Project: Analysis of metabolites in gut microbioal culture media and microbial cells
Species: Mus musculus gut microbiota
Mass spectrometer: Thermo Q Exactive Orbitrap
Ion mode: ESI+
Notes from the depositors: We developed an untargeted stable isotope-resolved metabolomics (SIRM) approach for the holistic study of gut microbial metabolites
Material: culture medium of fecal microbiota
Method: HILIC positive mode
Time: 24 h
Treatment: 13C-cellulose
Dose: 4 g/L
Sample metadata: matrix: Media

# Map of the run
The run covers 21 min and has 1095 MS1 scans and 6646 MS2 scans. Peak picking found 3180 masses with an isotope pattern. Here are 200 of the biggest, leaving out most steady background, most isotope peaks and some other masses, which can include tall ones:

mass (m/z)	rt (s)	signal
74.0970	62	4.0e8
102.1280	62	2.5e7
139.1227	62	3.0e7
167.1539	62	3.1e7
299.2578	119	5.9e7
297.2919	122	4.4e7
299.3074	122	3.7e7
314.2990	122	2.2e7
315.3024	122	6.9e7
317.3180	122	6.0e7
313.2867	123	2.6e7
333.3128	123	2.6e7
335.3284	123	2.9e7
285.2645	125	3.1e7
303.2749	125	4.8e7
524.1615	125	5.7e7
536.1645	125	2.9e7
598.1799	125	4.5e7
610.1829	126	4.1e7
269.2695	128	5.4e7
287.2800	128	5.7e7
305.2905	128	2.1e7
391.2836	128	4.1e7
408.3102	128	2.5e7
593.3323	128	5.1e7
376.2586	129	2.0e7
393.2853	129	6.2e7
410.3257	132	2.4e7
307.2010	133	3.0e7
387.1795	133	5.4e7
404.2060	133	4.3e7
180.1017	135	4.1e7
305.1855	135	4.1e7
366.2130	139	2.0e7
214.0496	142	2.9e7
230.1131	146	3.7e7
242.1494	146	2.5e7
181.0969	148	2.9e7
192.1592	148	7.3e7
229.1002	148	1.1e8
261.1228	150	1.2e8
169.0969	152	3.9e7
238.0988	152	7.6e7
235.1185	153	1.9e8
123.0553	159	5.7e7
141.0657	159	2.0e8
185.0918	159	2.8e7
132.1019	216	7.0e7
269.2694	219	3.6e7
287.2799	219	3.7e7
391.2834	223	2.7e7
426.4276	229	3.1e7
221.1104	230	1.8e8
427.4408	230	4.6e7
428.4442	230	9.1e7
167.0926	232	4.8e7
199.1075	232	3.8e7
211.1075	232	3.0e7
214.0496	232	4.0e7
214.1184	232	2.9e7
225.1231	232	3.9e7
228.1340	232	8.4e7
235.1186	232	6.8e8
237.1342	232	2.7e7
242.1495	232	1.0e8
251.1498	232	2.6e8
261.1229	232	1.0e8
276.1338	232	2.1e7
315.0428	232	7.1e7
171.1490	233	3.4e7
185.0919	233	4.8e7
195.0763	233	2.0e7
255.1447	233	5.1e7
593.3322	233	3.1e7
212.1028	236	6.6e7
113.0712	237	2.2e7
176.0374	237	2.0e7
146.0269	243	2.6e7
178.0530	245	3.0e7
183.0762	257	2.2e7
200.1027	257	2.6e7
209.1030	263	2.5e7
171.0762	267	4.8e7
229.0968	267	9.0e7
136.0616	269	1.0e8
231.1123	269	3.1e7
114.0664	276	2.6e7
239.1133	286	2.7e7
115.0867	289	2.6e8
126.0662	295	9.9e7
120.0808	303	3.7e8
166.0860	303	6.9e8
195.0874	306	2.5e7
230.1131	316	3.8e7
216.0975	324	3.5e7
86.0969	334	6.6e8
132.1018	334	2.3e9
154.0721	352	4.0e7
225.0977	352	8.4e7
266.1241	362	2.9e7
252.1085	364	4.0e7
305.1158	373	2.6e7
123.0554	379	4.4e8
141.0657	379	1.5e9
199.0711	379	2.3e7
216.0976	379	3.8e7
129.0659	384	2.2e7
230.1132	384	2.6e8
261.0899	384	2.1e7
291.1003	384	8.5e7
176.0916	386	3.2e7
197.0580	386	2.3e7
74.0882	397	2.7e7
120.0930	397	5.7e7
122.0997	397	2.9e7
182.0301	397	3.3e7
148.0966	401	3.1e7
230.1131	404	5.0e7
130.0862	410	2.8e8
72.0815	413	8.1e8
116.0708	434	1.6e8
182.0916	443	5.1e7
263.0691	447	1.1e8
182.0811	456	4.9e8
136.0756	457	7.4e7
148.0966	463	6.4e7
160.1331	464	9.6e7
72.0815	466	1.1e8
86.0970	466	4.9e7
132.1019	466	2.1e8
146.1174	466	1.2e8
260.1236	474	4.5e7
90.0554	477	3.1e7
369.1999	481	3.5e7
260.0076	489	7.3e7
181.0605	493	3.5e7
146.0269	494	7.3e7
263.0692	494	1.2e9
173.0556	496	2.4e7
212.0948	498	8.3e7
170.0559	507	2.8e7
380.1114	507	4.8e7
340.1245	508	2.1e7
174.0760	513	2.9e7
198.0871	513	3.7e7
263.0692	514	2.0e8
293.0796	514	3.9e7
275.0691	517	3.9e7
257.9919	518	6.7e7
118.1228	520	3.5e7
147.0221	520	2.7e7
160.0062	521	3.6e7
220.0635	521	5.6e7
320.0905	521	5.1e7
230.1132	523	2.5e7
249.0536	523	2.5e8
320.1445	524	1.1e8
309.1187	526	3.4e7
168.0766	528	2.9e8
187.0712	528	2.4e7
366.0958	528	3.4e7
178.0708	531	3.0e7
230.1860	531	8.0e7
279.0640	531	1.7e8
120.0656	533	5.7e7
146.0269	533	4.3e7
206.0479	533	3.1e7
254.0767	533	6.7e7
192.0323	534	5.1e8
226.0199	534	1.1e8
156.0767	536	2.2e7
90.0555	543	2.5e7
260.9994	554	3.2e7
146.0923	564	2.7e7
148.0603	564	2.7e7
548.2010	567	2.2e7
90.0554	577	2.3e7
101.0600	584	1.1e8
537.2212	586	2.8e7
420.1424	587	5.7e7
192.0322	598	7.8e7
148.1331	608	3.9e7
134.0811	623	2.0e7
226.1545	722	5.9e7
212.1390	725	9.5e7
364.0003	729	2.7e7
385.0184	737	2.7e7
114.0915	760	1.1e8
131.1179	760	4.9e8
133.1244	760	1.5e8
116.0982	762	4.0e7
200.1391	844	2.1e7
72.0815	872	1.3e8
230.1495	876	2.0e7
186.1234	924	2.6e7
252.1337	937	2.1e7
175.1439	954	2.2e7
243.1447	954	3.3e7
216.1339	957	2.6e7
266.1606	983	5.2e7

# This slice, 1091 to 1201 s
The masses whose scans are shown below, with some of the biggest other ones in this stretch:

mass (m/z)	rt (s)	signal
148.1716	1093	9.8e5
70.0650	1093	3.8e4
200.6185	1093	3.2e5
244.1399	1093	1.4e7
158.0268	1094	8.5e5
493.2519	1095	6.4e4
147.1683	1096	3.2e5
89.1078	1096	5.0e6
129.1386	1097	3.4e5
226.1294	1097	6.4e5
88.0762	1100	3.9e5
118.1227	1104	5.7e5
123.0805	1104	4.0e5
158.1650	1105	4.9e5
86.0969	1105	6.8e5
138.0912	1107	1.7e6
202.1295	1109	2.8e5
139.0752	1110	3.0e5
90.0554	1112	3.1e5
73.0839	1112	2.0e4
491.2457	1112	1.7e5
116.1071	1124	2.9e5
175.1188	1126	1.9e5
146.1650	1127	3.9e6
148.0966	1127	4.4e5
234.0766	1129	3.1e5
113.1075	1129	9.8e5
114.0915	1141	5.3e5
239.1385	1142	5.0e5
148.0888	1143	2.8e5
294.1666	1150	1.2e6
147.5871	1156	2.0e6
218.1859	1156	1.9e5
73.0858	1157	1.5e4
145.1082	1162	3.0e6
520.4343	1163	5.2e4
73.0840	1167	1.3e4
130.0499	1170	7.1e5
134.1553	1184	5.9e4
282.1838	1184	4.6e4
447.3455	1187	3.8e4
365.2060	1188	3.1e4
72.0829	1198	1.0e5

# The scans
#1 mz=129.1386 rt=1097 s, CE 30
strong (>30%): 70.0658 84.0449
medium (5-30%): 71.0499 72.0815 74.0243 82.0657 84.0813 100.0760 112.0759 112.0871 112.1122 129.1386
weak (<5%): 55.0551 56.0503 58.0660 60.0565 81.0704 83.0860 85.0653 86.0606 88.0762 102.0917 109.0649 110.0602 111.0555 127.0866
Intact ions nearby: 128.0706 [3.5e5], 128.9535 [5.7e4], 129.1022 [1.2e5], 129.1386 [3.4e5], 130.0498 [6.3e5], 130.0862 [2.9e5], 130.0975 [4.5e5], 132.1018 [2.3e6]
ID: C7H17N2+; most likely C7H16N2 as [M+H]+. No structure assigned. Some main peaks are unassigned, so the spectrum may be mixed. The spectrum may be mixed.

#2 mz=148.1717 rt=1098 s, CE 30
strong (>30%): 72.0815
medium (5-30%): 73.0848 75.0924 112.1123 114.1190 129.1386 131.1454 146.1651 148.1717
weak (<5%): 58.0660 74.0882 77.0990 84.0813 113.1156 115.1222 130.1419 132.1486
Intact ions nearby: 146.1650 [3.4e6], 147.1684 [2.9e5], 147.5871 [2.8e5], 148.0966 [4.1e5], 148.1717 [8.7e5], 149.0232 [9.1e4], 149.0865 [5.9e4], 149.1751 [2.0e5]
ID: Likely spermidine, NCCCCNCCCN (C7H19N3, [M+H]+). Class: Organonitrogen compounds. What was isolated is the M+2 isotope of that ion.

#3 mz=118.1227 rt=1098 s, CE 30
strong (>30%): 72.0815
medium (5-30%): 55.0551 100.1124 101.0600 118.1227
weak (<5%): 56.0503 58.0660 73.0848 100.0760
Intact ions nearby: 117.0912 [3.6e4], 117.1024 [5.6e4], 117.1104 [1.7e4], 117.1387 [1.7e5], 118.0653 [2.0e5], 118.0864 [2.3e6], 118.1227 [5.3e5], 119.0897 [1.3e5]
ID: [M+H]+ of C6H15NO; best candidate, uncertain: N,N-Diethylethanolamine, CCN(CC)CCO. Class: Organonitrogen compounds. The spectrum may be mixed.
Chance of each structure for C6H15NO [M+H]+: N,N-Diethylethanolamine, CCN(CC)CCO: 62%; other: 38%
Peak assignments: m/z 55.0551 C4H7+; m/z 72.0815 C4H10N+ (C2H6O lost); m/z 100.1124 C6H14N+ (H2O lost); m/z 118.1227 C6H16NO+ (precursor)

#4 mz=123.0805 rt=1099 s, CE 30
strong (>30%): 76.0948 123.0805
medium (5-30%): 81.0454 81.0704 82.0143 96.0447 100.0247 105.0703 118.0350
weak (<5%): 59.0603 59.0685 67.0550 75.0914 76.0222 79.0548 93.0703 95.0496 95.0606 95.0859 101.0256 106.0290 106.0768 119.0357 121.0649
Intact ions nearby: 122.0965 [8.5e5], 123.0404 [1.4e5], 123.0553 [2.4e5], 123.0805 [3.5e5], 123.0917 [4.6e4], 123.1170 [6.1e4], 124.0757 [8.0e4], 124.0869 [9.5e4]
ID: Tentative composition C8H11O+. The spectrum may be mixed.

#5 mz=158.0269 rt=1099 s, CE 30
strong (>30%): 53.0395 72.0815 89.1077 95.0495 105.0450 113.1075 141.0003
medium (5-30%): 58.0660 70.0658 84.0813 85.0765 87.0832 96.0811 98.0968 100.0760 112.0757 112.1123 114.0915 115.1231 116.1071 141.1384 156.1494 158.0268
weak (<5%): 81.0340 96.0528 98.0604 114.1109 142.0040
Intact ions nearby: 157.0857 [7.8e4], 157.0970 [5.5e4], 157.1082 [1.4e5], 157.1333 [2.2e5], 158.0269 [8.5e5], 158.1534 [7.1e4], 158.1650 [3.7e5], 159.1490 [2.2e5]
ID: [M+H]+ of C6H7NO2S; best candidate, uncertain: Benzenesulfonamide, NS(=O)(=O)c1ccccc1. Some main peaks are unassigned, so the spectrum may be mixed.

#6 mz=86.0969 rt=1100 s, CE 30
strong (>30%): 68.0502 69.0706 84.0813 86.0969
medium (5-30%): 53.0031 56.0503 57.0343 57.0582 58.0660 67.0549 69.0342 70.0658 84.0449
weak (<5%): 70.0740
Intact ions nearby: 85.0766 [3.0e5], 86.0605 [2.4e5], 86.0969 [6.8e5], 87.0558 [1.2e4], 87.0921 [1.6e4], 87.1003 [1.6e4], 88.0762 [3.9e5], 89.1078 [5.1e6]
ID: C5H12N+; most likely C5H11N as [M+H]+. No structure assigned.

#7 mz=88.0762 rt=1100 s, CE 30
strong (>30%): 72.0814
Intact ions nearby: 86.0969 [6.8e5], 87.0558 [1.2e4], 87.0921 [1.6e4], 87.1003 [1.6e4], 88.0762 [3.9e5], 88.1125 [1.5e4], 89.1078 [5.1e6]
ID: The ion is C4H10NO+.

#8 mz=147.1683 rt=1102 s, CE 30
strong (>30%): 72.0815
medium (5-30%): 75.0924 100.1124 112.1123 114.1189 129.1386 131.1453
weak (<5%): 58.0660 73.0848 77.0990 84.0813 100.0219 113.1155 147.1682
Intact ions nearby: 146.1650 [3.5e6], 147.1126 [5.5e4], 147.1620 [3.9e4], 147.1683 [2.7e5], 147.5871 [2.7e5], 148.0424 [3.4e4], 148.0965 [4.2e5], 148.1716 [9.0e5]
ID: Likely spermidine, NCCCCNCCCN (C7H19N3, [M+H]+). Class: Organonitrogen compounds. What was isolated is the M+1 isotope of that ion. The spectrum may be mixed.

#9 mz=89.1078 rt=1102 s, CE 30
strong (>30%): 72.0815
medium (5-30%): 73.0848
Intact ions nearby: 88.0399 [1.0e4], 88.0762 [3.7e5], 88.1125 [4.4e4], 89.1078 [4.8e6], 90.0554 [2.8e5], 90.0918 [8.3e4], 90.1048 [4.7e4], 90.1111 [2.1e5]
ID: C4H13N2+; most likely C4H12N2 as [M+H]+. No structure assigned. Class: Organonitrogen compounds.
Chance of each structure for C4H12N2 [M+H]+: Putrescine, NCCCCN: 16%; 1,1-Dimethylethylenediamine, CN(C)CCN: 5%; N-Ethylethylenediamine, CCNCCN: 3%; other: 76%
Peak assignments: m/z 72.0815 C4H10N+ (NH3 lost)

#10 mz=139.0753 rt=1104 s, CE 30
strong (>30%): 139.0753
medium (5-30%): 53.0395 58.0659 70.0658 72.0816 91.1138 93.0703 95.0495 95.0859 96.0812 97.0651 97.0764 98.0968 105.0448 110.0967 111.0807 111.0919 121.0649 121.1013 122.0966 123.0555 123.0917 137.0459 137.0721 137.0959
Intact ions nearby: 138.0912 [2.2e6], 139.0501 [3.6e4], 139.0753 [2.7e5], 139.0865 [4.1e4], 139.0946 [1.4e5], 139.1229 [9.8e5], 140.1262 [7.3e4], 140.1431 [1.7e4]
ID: Precursor loses CO to 111.0807, C2H2O to 97.0651, CO2 to 95.0859, CH2O2 to 93.0703. Low-mass fragments fit 97.0764 C5H9N2+, 97.0651 C6H9O+, 95.0859 C7H11+, 95.0495 C6H7O+, 93.0703 C7H9+, 70.0658 C4H8N+, 58.0659 C3H8N+, 53.0395 C4H5+. Possible markers: 70.0658 (proline immonium). No formula scored well. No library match. The spectrum may be mixed.

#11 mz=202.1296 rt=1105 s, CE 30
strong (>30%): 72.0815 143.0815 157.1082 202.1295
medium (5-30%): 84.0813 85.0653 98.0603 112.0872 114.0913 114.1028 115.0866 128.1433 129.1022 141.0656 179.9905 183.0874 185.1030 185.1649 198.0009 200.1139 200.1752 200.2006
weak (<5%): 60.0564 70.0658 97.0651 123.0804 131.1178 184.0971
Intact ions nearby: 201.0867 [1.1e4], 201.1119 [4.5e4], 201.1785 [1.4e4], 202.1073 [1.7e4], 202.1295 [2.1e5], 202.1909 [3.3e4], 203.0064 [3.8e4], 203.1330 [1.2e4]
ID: The ion is C7H16N5O2+. Class: Carboxylic acids and derivatives.
Chance of each structure for C7H15N5O2 [M+H]+: 3-amino-6-(diaminomethylideneamino)-2-oxohexanamide, NC(=O)C(=O)C(N)CCCN=C(N)N: 7%; NC(N)=NCCCC(N)C(=O)NC=O (in silico): 3%; other: 90%
Peak assignments: m/z 70.0658 C4H8N+; m/z 72.0815 C4H10N+; m/z 84.0813 C5H10N+; m/z 98.0603 C5H8NO+; m/z 112.0872 C5H10N3+ (C2H6N2O2 lost); m/z 114.1028 C5H12N3+ (C2H4N2O2 lost); m/z 115.0866 C5H11N2O+ (C2H5N3O lost); m/z 129.1022 C6H13N2O+ (CH3N3O lost); m/z 131.1178 C6H15N2O+ (CHN3O lost); m/z 141.0656 C6H9N2O2+ (CH7N3 lost); m/z 143.0815 C6H11N2O2+ (CH5N3 lost); m/z 157.1082 C6H13N4O+ (CH3NO lost); m/z 185.1030 C7H13N4O2+ (NH3 lost); m/z 202.1295 C7H16N5O2+ (precursor)

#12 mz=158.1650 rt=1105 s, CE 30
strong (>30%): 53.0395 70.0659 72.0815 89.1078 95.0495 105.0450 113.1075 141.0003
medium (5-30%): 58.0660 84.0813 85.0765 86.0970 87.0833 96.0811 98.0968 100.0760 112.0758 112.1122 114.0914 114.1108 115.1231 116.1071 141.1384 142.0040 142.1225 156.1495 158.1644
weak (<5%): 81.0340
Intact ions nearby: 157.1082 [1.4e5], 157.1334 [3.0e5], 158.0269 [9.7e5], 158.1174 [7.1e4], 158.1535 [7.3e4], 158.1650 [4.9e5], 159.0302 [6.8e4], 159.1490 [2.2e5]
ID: The ion is C8H20N3+. The spectrum may be mixed.
Peak assignments: m/z 53.0395 C4H5+; m/z 58.0660 C3H8N+; m/z 70.0659 C4H8N+ (C4H12N2 lost); m/z 72.0815 C4H10N+ (C4H10N2 lost); m/z 84.0813 C5H10N+ (C3H10N2 lost); m/z 85.0765 C4H9N2+ (C4H11N lost); m/z 86.0970 C5H12N+ (C3H8N2 lost); m/z 89.1078 C4H13N2+ (C4H7N lost); m/z 98.0968 C6H12N+ (C2H8N2 lost); m/z 112.1122 C7H14N+ (CH6N2 lost); m/z 113.1075 C6H13N2+ (C2H7N lost); m/z 115.1231 C6H15N2+ (C2H5N lost); m/z 141.1384 C8H17N2+ (NH3 lost); m/z 158.1644 C8H20N3+ (precursor)

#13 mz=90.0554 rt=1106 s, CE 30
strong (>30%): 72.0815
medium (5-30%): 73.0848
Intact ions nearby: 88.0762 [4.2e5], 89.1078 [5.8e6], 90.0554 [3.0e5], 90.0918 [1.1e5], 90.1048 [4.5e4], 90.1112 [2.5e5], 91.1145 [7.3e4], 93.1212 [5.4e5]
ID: The ion is C3H8NO2+. Some main peaks are unassigned, so the spectrum may be mixed. The spectrum may be mixed.

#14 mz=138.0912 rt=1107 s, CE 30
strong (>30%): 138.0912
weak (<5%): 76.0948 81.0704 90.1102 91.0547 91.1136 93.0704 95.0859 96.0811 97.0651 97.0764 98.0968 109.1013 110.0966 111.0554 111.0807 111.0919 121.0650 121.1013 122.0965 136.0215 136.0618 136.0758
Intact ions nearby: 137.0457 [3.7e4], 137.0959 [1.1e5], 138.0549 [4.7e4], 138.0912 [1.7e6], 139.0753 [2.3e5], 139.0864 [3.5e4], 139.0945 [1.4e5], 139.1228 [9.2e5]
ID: The ion is C8H12NO+.

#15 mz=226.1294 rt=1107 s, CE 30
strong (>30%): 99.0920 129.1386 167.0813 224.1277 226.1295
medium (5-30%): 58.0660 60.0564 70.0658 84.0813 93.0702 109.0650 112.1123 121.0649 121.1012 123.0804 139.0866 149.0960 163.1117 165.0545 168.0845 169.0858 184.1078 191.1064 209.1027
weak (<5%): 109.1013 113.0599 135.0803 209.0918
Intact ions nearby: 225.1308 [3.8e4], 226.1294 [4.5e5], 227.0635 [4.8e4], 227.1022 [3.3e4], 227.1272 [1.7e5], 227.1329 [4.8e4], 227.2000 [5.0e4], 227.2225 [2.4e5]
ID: C9H16N5O2+; most likely C9H15N5O2 as [M+H]+. No structure assigned.
Peak assignments: m/z 58.0660 C3H8N+; m/z 70.0658 C4H8N+; m/z 84.0813 C5H10N+; m/z 99.0920 C5H11N2+; m/z 112.1123 C7H14N+; m/z 113.0599 C6H9O2+; m/z 139.0866 C7H11N2O+ (C2H5N3O lost); m/z 165.0545 C7H7N3O2+•; m/z 167.0813 C8H11N2O2+ (CH5N3 lost); m/z 184.1078 C8H14N3O2+ (CH2N2 lost); m/z 209.1027 C9H13N4O2+ (NH3 lost); m/z 226.1295 C9H16N5O2+ (precursor)

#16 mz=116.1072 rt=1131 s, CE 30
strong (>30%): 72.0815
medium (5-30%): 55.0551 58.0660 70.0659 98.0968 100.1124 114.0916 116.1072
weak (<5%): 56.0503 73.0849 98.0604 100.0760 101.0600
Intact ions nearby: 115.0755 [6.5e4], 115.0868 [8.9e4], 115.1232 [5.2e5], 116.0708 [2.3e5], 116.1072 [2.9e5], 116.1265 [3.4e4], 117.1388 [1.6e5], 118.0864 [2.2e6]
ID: The ion is C6H14NO+.
Peak assignments: m/z 55.0551 C4H7+ (C2H7NO lost); m/z 58.0660 C3H8N+ (C3H6O lost); m/z 70.0659 C4H8N+ (C2H6O lost); m/z 72.0815 C4H10N+ (C2H4O lost); m/z 98.0968 C6H12N+ (H2O lost); m/z 116.1072 C6H14NO+ (precursor)

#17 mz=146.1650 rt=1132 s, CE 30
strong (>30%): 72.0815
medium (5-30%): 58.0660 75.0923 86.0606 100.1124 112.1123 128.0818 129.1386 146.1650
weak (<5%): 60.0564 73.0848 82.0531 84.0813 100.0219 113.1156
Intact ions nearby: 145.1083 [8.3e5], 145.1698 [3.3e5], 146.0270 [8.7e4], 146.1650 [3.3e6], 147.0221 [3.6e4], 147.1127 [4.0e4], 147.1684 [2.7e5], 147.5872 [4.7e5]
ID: C7H19N3, seen as [M+H]+. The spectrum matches spermidine, NCCCCNCCCN (MSI level 2). Belongs to Organic nitrogen compounds > Organonitrogen compounds.
Peak assignments: m/z 58.0660 C3H8N+ (C4H12N2 lost); m/z 72.0815 C4H10N+ from *CCCCN; m/z 75.0923 C3H11N2+ (C4H9N lost); m/z 129.1386 C7H17N2+ (NH3 lost); m/z 146.1650 C7H20N3+ (precursor)

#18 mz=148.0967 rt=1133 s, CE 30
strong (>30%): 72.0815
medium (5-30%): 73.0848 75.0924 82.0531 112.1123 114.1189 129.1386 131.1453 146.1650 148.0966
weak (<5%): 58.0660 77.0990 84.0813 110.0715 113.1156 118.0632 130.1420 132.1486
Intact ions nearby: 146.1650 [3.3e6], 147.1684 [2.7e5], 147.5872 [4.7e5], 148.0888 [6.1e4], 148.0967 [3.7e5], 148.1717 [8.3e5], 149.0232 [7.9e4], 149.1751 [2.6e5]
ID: The ion is C6H14NO3+. Class: Carboxylic acids and derivatives.
Peak assignments: m/z 72.0815 C4H10N+ (C2H4O3 lost); m/z 148.0966 C6H14NO3+ (precursor)

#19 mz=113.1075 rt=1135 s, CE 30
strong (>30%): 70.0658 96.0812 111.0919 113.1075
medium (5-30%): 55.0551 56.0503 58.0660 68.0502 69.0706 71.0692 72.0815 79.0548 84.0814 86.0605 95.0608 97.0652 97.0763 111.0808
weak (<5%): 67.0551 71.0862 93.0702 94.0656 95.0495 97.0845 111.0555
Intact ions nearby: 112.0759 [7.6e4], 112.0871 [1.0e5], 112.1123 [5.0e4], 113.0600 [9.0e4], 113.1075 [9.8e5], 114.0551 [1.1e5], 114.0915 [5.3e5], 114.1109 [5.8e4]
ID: The ion is C6H13N2+.
Peak assignments: m/z 55.0551 C4H7+ (C2H6N2 lost); m/z 56.0503 C3H6N+ (C3H7N lost); m/z 58.0660 C3H8N+ (C3H5N lost); m/z 68.0502 C4H6N+ (C2H7N lost); m/z 69.0706 C5H9+ (CH4N2 lost); m/z 70.0658 C4H8N+ (C2H5N lost); m/z 72.0815 C4H10N+ (C2H3N lost); m/z 84.0814 C5H10N+ (CH3N lost); m/z 96.0812 C6H10N+ (NH3 lost); m/z 97.0763 C5H9N2+ (CH4 lost); m/z 113.1075 C6H13N2+ (precursor)

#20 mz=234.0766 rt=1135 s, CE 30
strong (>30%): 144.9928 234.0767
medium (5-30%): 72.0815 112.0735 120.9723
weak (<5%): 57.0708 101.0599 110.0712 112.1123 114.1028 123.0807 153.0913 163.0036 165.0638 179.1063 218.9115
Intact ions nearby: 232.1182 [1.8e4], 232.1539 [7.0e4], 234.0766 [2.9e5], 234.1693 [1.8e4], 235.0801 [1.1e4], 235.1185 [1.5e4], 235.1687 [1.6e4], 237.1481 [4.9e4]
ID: C7H17NNaO4S+; most likely C7H17NO4S as [M+Na]+. No structure assigned. Class: Organic sulfonic acids and derivatives.
Chance of each structure for C7H17NO4S [M+Na]+: C[N+](C)(CCO)CCCS(=O)(=O)[O-]: 40%; CCN(CCO)CCCS(=O)(=O)O (in silico): 4%; other: 56%
Peak assignments: m/z 72.0815 C4H10N+; m/z 112.0735 C4H11NNaO+; m/z 144.9928 C3H6NaO3S+ (C4H11NO lost); m/z 163.0036 C3H8NaO4S+ (C4H9N lost); m/z 234.0767 C7H17NNaO4S+ (precursor)

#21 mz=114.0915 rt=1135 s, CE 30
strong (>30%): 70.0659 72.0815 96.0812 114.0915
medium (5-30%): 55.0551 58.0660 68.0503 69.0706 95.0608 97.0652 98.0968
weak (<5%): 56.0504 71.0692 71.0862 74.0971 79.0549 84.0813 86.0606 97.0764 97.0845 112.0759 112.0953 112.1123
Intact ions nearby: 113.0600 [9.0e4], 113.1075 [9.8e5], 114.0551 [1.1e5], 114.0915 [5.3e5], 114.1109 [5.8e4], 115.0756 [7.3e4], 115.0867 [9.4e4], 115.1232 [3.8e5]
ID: The ion is C6H12NO+.
Peak assignments: m/z 55.0551 C4H7+ (C2H5NO lost); m/z 58.0660 C3H8N+ (C3H4O lost); m/z 68.0503 C4H6N+ (C2H6O lost); m/z 69.0706 C5H9+ (CH3NO lost); m/z 70.0659 C4H8N+ (C2H4O lost); m/z 72.0815 C4H10N+ (C2H2O lost); m/z 96.0812 C6H10N+ (H2O lost); m/z 97.0652 C6H9O+ (NH3 lost); m/z 114.0915 C6H12NO+ (precursor)

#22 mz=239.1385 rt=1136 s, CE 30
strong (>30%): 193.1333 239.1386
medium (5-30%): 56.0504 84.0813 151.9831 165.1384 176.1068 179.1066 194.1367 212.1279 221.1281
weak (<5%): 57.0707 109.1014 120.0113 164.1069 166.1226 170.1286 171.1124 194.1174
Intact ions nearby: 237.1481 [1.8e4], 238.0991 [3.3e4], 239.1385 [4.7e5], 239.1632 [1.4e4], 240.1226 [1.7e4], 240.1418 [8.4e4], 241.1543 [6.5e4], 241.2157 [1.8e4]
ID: The ion is C12H19N2O3+.
Peak assignments: m/z 56.0504 C3H6N+; m/z 84.0813 C5H10N+; m/z 165.1384 C10H17N2+ (C2H2O3 lost); m/z 176.1068 C11H14NO+ (CH5NO2 lost); m/z 179.1066 C11H15O2+ (CH4N2O lost); m/z 193.1333 C11H17N2O+ (CH2O2 lost); m/z 212.1279 C11H18NO3+ (HCN lost); m/z 221.1281 C12H17N2O2+ (H2O lost); m/z 239.1386 C12H19N2O3+ (precursor)

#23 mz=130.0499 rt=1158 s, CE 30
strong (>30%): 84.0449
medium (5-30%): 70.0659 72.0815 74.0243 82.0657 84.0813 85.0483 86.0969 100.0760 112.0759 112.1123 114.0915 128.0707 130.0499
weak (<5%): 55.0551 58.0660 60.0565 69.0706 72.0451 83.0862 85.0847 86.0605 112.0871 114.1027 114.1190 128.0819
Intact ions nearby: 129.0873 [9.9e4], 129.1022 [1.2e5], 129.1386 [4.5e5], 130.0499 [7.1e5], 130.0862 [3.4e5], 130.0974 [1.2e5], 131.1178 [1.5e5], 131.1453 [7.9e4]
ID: The ion is C5H8NO3+.
Chance of each structure for C5H7NO3 [M+H]+: Pyroglutamic acid, O=C1CCC(C(=O)O)N1: 14%; [(2R)-5-oxopyrrolidin-2-yl] formate, O=COC1CCC(=O)N1: 4%; other: 82%
Peak assignments: m/z 74.0243 C2H4NO2+ (C3H4O lost); m/z 84.0449 C4H6NO+ (CH2O2 lost); m/z 130.0499 C5H8NO3+ (precursor)

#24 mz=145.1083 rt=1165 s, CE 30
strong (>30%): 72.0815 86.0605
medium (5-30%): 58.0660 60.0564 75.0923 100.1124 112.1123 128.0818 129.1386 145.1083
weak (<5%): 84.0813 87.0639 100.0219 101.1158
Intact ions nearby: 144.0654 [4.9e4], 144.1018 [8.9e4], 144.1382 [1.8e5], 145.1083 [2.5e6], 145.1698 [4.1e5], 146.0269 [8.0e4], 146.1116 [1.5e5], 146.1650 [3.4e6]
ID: C5H13N4O+; most likely C5H12N4O as [M+H]+. No structure assigned.
Chance of each structure for C5H12N4O [M+H]+: N-[3-(diaminomethylideneamino)propyl]formamide, NC(N)=NCCCNC=O: 23%; 4-guanidinobutanamide, NC(=O)CCCN=C(N)N: 17%; other: 60%
Peak assignments: m/z 58.0660 C3H8N+ (C2H5N3O lost); m/z 72.0815 C4H10N+ (CH3N3O lost); m/z 75.0923 C3H11N2+ (C2H2N2O lost); m/z 86.0605 C4H8NO+ (CH5N3 lost); m/z 128.0818 C5H10N3O+ (NH3 lost); m/z 145.1083 C5H13N4O+ (precursor)

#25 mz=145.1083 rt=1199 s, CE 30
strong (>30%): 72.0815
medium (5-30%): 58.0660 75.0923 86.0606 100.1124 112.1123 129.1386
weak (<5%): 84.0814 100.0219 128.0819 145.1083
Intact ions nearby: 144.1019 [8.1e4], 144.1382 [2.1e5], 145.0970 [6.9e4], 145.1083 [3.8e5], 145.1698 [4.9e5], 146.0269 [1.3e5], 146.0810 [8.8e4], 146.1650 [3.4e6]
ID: C5H13N4O+; most likely C5H12N4O as [M+H]+. No structure assigned.
Chance of each structure for C5H12N4O [M+H]+: N-[3-(diaminomethylideneamino)propyl]formamide, NC(N)=NCCCNC=O: 23%; 4-guanidinobutanamide, NC(=O)CCCN=C(N)N: 17%; other: 60%
Peak assignments: m/z 58.0660 C3H8N+ (C2H5N3O lost); m/z 72.0815 C4H10N+ (CH3N3O lost); m/z 75.0923 C3H11N2+ (C2H2N2O lost); m/z 86.0606 C4H8NO+ (CH5N3 lost); m/z 145.1083 C5H13N4O+ (precursor)

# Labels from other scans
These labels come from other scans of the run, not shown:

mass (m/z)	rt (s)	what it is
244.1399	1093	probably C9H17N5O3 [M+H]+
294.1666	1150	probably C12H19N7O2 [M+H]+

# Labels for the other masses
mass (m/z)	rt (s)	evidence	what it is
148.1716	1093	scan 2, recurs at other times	perhaps an isotope peak of C7H20N3+ (perhaps background, or a peak's tail)
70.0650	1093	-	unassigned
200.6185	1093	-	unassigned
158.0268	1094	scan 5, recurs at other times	tentatively Benzenesulfonamide, C6H7NO2S [M+H]+ (the spectrum may be mixed) (perhaps background, or a peak's tail)
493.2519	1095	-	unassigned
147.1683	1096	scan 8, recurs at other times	perhaps an isotope peak of C7H20N3+ (perhaps background, or a peak's tail)
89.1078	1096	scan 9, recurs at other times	probably C4H12N2 [M+H]+ (perhaps background, or a peak's tail)
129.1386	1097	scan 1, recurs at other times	probably C7H16N2 [M+H]+ (the spectrum may be mixed) (perhaps background, or a peak's tail)
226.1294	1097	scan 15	probably C9H15N5O2 [M+H]+
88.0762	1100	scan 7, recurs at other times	probably C4H10NO+ (perhaps background, or a peak's tail)
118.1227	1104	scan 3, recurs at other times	tentatively N,N-Diethylethanolamine, C6H15NO [M+H]+ (the spectrum may be mixed), usually a lab contaminant (perhaps background, or a peak's tail)
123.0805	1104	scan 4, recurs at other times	tentatively C8H11O+ (the spectrum may be mixed) (perhaps background, or a peak's tail)
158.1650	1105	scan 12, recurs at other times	C8H20N3+ (the spectrum may be mixed) (perhaps background, or a peak's tail)
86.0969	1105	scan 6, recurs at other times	probably C5H11N [M+H]+ (perhaps background, or a peak's tail)
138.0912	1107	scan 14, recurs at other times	probably C8H12NO+ (perhaps background, or a peak's tail)
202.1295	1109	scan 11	C7H16N5O2+
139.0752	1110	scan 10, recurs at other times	unassigned (perhaps background, or a peak's tail)
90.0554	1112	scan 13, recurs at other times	probably C3H8NO2+ (the spectrum may be mixed) (perhaps background, or a peak's tail)
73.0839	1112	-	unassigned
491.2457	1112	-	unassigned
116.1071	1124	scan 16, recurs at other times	C6H14NO+ (perhaps background, or a peak's tail)
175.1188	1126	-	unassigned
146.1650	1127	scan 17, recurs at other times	putatively spermidine, C7H19N3 [M+H]+ (perhaps background, or a peak's tail)
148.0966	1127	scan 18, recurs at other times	C6H14NO3+ (perhaps background, or a peak's tail)
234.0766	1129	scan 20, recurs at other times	probably C7H17NO4S [M+Na]+ (perhaps background, or a peak's tail)
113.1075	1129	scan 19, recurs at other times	C6H13N2+ (perhaps background, or a peak's tail)
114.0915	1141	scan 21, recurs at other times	C6H12NO+ (perhaps background, or a peak's tail)
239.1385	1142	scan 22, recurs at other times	C12H19N2O3+ (perhaps background, or a peak's tail)
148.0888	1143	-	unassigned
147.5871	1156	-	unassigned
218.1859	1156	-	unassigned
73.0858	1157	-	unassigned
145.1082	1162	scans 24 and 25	probably C5H12N4O [M+H]+
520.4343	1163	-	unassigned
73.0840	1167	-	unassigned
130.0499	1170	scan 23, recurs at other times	C5H8NO3+ (perhaps background, or a peak's tail)
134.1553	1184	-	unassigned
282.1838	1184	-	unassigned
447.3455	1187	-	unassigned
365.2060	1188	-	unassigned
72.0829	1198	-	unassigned